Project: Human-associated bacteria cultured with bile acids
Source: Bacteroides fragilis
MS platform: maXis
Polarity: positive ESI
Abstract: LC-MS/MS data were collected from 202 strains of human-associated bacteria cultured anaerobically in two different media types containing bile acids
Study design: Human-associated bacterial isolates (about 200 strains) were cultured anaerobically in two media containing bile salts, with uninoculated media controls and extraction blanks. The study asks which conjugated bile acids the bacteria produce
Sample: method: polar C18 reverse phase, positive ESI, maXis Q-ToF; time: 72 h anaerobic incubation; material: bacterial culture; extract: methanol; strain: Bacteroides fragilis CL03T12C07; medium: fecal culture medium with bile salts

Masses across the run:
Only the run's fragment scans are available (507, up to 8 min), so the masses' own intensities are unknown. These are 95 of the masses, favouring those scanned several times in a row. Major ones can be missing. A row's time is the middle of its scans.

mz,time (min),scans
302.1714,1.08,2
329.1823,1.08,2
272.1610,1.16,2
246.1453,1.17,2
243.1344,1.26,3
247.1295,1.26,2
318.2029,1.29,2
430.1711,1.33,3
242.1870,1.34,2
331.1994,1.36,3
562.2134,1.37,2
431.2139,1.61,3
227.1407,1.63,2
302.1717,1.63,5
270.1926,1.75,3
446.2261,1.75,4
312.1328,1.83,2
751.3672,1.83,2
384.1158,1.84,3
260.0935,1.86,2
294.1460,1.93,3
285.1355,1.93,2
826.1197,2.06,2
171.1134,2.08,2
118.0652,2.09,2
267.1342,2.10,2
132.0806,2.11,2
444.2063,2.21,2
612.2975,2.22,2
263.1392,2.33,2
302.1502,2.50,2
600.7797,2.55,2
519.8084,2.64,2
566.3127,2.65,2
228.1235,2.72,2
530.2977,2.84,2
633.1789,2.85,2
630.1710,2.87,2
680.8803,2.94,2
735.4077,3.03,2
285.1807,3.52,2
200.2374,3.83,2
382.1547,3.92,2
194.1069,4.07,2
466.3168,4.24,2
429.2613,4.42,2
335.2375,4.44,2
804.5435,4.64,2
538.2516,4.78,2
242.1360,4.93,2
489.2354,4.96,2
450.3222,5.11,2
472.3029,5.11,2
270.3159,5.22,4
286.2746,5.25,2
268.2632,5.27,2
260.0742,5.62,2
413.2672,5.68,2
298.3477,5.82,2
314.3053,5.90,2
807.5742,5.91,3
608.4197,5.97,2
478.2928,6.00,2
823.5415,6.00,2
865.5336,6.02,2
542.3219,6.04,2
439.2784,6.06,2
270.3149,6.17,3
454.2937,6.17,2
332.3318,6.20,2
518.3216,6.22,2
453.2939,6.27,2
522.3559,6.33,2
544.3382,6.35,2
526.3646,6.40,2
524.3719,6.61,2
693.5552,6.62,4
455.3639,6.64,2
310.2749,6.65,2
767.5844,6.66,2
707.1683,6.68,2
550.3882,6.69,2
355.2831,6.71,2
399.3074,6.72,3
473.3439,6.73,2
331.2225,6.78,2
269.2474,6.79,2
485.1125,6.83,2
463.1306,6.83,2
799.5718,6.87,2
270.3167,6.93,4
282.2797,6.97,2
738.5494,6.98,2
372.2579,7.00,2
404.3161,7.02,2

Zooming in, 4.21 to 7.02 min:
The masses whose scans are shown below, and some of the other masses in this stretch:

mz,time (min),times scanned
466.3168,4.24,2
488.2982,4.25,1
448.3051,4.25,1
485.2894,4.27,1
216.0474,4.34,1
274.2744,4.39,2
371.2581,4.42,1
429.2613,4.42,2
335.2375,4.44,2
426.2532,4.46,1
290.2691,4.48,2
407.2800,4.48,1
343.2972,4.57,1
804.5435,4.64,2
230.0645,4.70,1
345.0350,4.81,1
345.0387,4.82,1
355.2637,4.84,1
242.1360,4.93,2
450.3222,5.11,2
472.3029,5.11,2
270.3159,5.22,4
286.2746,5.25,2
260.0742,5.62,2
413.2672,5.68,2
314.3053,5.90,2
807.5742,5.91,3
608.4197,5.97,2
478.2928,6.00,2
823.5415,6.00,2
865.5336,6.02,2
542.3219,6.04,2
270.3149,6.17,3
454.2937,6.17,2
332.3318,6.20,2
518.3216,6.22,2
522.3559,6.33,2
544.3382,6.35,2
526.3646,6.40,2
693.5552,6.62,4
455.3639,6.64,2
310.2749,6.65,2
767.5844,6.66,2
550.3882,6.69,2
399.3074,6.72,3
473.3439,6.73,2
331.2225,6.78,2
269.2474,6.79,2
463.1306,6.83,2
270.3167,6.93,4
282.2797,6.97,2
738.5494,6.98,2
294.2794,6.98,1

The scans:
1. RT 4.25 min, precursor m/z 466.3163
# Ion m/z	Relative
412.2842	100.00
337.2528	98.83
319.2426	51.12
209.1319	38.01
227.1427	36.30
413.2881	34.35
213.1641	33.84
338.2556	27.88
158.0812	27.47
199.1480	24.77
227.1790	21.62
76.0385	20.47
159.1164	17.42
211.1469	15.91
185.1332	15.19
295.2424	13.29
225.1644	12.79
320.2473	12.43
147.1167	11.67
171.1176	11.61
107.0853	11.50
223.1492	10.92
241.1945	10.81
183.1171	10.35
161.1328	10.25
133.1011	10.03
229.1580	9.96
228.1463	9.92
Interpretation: glycocholic acid, C26H43NO6, [M+H]+, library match (level 2). SMILES CC(CCC(O)=NCC(=O)O)C1CCC2C3C(O)CC4CC(O)CCC4(C)C3CC(O)C12C. Belongs to Steroids and steroid derivatives.
Peak formulas, by exact mass: 76.0385: C2H6NO2+; 107.0853: C8H11+; 133.1011: C10H13+; 147.1167: C11H15+; 158.0812: C7H12NO3+ (*C(C)CCC(O)=NCC(=O)O); 159.1164: C12H15+; 161.1328: C12H17+; 183.1171: C14H15+; 185.1332: C14H17+; 199.1480: C15H19+; 209.1319: C16H17+; 211.1469: C16H19+; 213.1641: C16H21+; 225.1644: C17H21+; 227.1427: C16H19O+; 227.1790: C17H23+; 241.1945: C18H25+; 319.2426: C24H31+; 337.2528: C24H33O+; 412.2842: C26H38NO3+ (loss of 3 H2O)

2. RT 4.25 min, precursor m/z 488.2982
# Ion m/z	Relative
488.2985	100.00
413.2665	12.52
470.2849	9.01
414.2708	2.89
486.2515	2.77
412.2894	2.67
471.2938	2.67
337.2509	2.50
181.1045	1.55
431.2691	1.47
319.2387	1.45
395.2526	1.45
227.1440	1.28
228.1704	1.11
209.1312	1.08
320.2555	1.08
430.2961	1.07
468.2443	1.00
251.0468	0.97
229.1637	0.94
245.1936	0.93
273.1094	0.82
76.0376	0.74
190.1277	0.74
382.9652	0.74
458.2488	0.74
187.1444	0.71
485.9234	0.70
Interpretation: Elutes with scan 1, and together they fit one molecule, C26H43NO6, as [M+H]+ there and [M+Na]+ here. [M+Na]+ of C26H43NO6; probably glycocholic acid, CC(CCC(=O)NCC(=O)O)C1CCC2C3C(O)CC4CC(O)CCC4(C)C3CC(O)C12C or a near isomer.

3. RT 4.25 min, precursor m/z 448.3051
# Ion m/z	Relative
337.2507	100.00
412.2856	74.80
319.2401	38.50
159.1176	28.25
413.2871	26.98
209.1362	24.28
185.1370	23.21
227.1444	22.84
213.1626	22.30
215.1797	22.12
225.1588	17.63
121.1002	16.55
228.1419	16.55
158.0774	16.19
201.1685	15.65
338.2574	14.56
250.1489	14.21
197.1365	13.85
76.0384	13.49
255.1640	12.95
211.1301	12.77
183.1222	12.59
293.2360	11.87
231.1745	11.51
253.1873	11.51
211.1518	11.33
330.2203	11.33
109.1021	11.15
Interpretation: Comes out with scan 1, and together they fit one molecule, C26H43NO6, as [M+H]+ there and [M+H-H2O]+ here. That would make the ion C26H42NO5+.

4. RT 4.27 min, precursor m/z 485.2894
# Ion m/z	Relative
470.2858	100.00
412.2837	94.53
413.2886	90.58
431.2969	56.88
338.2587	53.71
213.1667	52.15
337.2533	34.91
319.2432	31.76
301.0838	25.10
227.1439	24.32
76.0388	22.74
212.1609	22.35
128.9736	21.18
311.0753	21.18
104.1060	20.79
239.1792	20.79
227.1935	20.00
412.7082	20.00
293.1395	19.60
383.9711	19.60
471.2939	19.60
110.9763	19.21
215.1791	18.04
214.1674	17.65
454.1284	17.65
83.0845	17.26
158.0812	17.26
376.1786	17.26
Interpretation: Best ion formula, uncertain: C27H42NaO6+. A better scan would help confirm this. Much of the strong signal is not assigned to this ion.

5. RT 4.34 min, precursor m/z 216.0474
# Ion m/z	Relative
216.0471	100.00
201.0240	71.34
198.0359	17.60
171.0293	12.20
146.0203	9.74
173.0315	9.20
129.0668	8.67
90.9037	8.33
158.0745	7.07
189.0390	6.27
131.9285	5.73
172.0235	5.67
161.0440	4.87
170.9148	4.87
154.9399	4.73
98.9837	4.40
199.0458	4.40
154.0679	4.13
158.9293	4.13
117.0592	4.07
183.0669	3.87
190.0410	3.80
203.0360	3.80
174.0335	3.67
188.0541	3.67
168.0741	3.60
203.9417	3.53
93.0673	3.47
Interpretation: Likely formula C12H9NOS ([M+H]+, ion C12H10NOS+). A better scan would help confirm this. (p = 0.81).
Peak formulas, by exact mass: 201.0240: C11H7NOS+•; 216.0471: C12H10NOS+ precursor

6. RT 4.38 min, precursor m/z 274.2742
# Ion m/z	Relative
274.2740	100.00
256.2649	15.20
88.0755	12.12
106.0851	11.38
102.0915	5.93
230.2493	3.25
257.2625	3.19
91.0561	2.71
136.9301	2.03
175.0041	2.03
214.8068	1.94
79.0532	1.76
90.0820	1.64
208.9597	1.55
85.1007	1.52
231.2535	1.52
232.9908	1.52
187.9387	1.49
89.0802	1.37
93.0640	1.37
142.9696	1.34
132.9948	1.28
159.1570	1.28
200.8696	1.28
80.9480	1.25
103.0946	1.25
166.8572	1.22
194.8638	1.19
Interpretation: Likely formula C16H35NO2 ([M+H]+, ion C16H36NO2+).

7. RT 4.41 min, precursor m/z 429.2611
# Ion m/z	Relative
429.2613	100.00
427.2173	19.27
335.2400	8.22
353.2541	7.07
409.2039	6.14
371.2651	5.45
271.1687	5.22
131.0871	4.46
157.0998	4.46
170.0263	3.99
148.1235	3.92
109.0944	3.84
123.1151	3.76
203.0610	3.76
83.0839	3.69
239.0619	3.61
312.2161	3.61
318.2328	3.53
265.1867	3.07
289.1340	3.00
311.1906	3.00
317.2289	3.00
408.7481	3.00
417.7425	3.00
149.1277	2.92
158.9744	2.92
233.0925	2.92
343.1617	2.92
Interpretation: Best ion formula, uncertain: C24H38NaO5+.

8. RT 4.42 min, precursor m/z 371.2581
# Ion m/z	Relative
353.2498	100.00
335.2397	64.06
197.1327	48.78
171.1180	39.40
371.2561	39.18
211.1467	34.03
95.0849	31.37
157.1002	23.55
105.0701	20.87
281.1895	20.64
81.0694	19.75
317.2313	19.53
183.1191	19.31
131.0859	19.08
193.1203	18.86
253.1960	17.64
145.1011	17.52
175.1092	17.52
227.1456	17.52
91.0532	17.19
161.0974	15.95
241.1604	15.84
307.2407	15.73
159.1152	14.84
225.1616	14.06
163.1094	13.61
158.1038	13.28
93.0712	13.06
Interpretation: Ion formula C24H35O3+; adduct and structure open.

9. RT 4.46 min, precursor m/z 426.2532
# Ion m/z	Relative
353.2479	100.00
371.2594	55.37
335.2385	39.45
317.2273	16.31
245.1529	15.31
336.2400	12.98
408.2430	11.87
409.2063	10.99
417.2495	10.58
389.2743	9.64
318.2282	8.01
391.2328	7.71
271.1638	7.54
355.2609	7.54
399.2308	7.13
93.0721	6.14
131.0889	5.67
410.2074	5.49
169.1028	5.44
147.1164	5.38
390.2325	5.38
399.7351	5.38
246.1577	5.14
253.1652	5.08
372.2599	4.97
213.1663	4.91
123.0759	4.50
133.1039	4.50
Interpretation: Losses from the precursor: H2O to 408.2430. Small ions: 147.1164 C11H15+. Formula: undetermined. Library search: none.

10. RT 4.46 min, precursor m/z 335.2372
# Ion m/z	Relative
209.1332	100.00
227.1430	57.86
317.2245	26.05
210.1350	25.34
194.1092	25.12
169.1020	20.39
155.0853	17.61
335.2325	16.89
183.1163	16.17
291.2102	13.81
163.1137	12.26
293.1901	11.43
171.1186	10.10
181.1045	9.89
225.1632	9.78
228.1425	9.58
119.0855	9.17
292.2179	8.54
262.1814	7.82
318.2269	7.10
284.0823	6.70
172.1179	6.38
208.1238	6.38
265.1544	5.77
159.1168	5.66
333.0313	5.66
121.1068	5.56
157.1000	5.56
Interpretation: Best ion formula, uncertain: C24H31O+. Possibly formed in the source. (p = 0.71).
Peak formulas, by exact mass: 119.0855: C9H11+; 155.0853: C12H11+; 159.1168: C12H15+; 183.1163: C14H15+; 194.1092: C15H14+•; 209.1332: C16H17+; 225.1632: C17H21+; 227.1430: C16H19O+; 291.2102: C22H27+ (loss of C2H4O); 293.1901: C21H25O+ (loss of C3H6)

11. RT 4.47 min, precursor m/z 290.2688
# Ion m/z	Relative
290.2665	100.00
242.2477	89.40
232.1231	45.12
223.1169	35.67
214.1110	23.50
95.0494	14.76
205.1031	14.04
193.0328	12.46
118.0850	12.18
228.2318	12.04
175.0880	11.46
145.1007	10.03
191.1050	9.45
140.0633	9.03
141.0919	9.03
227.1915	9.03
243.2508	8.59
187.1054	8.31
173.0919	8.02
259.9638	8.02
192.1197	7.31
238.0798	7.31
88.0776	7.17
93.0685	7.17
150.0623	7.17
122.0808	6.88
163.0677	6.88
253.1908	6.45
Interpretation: Small ions: 122.0808 C4H12NO3+. Formula: undetermined. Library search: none.

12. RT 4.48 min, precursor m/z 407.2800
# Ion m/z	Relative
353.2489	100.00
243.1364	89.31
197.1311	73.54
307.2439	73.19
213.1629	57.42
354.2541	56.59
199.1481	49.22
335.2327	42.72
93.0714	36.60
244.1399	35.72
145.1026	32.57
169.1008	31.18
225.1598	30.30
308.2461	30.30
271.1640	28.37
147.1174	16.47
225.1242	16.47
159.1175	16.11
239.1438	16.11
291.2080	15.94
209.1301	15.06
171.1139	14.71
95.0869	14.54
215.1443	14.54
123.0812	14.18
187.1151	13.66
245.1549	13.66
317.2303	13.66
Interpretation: Ion formula C24H39O5+; adduct and structure open. A better scan would help confirm this.

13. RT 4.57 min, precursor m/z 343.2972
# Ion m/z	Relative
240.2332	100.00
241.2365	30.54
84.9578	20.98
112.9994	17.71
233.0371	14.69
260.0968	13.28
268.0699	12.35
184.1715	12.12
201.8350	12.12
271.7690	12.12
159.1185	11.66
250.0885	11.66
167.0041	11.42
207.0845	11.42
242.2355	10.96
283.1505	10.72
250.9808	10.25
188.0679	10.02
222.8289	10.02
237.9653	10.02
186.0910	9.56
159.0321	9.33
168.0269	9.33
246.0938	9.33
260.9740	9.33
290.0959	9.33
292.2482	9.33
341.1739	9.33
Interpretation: Ion formula C19H39N2O3+; adduct and structure open. A better scan would help confirm this. Much of the strong signal is not assigned to this ion.

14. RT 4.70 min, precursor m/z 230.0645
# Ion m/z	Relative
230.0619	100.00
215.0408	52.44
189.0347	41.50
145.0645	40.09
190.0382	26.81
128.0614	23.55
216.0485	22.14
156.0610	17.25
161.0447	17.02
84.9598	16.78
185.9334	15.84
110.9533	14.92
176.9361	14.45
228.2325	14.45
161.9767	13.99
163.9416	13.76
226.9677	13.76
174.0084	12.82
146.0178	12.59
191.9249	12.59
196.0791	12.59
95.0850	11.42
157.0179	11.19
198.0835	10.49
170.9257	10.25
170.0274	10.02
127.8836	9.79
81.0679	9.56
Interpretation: Best ion formula, uncertain: C13H12NOS+. A better scan would help confirm this. Much of the strong signal is not assigned to this ion.

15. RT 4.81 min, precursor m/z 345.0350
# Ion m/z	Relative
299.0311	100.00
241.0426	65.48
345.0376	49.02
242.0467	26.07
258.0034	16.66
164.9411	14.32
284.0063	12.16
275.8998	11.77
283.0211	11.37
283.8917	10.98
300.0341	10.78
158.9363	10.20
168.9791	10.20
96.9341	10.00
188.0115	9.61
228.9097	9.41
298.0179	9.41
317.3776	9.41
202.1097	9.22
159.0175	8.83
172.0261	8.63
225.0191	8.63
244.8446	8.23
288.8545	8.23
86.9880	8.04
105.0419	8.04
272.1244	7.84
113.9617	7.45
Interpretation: Best ion formula, uncertain: C16H13N2O3S2+. A better scan would help confirm this. (p = 0.65).
Peak formulas, by exact mass: 241.0426: C13H9N2OS+; 258.0034: C13H8NOS2+ (loss of C3H5NO2); 284.0063: C14H8N2OS2+•; 299.0311: C15H11N2OS2+ (loss of CH2O2); 345.0376: C16H13N2O3S2+ precursor

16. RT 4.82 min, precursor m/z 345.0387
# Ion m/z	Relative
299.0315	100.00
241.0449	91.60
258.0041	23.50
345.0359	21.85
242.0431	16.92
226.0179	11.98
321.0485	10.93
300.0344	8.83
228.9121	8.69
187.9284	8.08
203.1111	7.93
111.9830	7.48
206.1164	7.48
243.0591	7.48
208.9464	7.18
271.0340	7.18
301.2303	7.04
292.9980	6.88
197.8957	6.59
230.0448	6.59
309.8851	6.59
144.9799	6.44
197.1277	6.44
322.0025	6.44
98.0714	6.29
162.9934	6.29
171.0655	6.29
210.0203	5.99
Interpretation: Losses from the precursor: CH2O2 to 299.0315. Small ions: 98.0714 C4H8N3+. Formula: undetermined. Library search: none.

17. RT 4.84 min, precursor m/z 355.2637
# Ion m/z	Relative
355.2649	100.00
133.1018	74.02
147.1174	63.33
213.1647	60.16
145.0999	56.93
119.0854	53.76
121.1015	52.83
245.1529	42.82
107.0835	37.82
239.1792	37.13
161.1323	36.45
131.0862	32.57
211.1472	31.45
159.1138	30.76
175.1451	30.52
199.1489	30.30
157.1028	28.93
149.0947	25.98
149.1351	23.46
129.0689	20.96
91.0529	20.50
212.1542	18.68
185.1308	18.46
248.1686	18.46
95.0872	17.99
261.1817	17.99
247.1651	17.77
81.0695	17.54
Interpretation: Ion formula C24H35O2+; adduct and structure open.

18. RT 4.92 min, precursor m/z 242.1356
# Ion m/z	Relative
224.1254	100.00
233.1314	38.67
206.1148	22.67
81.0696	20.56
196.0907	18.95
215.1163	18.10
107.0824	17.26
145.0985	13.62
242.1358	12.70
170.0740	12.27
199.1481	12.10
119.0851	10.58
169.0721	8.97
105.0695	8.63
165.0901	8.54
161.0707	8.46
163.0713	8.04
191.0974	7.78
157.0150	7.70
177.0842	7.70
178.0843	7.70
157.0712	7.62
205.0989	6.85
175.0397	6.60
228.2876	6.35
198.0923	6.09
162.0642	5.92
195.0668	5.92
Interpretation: Losses from the precursor: H2O to 224.1254, 2 H2O to 206.1148. Formula: undetermined. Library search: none.

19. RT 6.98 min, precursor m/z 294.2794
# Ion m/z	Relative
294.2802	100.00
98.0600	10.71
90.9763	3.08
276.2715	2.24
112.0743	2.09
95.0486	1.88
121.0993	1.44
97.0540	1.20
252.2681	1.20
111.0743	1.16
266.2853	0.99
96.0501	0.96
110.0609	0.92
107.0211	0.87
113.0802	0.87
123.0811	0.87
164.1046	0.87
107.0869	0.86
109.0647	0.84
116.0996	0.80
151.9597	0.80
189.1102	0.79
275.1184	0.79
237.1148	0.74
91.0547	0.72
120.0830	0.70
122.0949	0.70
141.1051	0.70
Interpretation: Ion formula C19H36NO+; adduct and structure open. (p = 0.94).
Peak formulas, by exact mass: 91.0547: C7H7+; 95.0486: C6H7O+; 98.0600: C5H8NO+; 109.0647: C7H9O+; 110.0609: C6H8NO+; 123.0811: C8H11O+; 252.2681: C17H34N+ (loss of C2H2O); 294.2802: C19H36NO+ precursor

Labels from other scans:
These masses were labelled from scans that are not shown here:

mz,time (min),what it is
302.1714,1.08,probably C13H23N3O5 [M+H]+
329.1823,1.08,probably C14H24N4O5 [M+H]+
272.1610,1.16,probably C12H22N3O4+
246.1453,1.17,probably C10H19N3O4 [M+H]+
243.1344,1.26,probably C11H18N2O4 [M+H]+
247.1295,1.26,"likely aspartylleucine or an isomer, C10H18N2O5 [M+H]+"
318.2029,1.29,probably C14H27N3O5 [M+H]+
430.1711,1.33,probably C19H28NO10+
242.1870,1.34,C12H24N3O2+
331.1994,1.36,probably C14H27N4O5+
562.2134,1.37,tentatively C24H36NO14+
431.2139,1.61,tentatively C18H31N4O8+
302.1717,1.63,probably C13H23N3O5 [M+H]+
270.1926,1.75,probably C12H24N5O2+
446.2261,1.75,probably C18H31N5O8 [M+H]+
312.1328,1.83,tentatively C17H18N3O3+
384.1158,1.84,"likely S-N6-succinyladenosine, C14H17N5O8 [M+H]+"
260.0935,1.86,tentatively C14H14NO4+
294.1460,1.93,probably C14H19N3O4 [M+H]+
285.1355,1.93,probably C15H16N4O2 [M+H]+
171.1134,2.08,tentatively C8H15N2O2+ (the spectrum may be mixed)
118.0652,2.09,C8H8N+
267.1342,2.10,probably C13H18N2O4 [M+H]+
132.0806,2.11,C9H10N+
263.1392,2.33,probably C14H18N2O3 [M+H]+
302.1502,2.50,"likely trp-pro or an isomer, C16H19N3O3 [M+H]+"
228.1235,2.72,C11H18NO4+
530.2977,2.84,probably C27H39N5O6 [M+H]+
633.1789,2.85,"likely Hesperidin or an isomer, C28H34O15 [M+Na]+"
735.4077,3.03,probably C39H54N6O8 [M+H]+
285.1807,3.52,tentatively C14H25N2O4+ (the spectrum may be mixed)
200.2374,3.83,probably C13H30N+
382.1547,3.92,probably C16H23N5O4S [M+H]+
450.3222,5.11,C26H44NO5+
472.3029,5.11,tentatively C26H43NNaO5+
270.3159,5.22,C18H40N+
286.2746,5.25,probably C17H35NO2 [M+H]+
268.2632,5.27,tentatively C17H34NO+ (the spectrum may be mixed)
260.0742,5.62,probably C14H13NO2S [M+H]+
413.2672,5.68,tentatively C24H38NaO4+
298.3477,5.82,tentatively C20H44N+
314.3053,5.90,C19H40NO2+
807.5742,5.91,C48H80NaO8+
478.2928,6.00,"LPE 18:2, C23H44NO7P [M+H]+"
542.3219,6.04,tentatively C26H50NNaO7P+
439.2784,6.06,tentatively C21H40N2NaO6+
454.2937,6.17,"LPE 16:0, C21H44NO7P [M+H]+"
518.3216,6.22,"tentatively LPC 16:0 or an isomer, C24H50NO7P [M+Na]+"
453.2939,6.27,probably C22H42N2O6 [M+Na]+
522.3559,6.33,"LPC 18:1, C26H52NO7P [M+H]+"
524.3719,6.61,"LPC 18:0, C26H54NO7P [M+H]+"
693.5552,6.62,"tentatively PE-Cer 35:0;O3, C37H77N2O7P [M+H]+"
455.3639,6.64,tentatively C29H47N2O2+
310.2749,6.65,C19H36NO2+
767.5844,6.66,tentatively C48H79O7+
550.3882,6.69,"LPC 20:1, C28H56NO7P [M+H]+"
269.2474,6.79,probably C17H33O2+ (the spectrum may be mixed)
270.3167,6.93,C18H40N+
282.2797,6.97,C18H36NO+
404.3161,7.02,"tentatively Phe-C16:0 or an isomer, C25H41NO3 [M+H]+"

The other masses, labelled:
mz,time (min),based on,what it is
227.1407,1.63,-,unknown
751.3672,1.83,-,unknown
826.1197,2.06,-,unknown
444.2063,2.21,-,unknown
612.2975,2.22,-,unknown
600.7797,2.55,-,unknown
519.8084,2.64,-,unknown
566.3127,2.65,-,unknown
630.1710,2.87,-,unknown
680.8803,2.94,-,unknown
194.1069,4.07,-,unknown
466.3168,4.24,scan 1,"putatively glycocholic acid, C26H43NO6 [M+H]+"
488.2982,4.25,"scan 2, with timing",probably [M+Na]+ of the molecule that gives 466.3168 (putatively glycocholic acid)
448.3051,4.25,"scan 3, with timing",probably [M+H-H2O]+ of the molecule that gives 466.3168 (putatively glycocholic acid)
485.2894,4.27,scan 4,tentatively C27H42NaO6+ (the spectrum may be mixed)
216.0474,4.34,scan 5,probably C12H9NOS [M+H]+
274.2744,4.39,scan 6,probably C16H35NO2 [M+H]+
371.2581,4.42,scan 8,probably C24H35O3+
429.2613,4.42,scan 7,tentatively C24H38NaO5+
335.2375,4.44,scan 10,tentatively C24H31O+
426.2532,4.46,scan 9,unknown
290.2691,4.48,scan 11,unknown
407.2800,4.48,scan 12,probably C24H39O5+
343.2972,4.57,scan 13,probably C19H39N2O3+ (the spectrum may be mixed)
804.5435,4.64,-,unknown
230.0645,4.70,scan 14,tentatively C13H12NOS+ (the spectrum may be mixed)
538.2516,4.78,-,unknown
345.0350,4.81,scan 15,tentatively C16H13N2O3S2+
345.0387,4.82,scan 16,unknown
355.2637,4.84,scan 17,probably C24H35O2+
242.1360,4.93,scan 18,unknown
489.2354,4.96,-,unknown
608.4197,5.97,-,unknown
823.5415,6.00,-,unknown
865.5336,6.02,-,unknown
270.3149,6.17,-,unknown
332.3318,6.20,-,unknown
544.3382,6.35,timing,probably [M+Na]+ of the molecule that gives 522.3559 (LPC 18:1)
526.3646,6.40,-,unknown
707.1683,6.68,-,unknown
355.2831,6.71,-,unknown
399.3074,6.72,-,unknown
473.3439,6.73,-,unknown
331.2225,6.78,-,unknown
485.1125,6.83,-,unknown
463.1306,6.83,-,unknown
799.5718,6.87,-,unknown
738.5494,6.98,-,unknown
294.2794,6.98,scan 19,C19H36NO+
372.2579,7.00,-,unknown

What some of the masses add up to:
- At 4.24 min, 3 masses probably come from one molecule, putatively glycocholic acid (C26H43NO6): 466.3168 [M+H]+, 488.2982 [M+Na]+ and 448.3051 [M+H-H2O]+.
- At 6.33 min, 2 masses probably come from one molecule, LPC 18:1 (C26H52NO7P): 522.3559 [M+H]+ and 544.3382 [M+Na]+.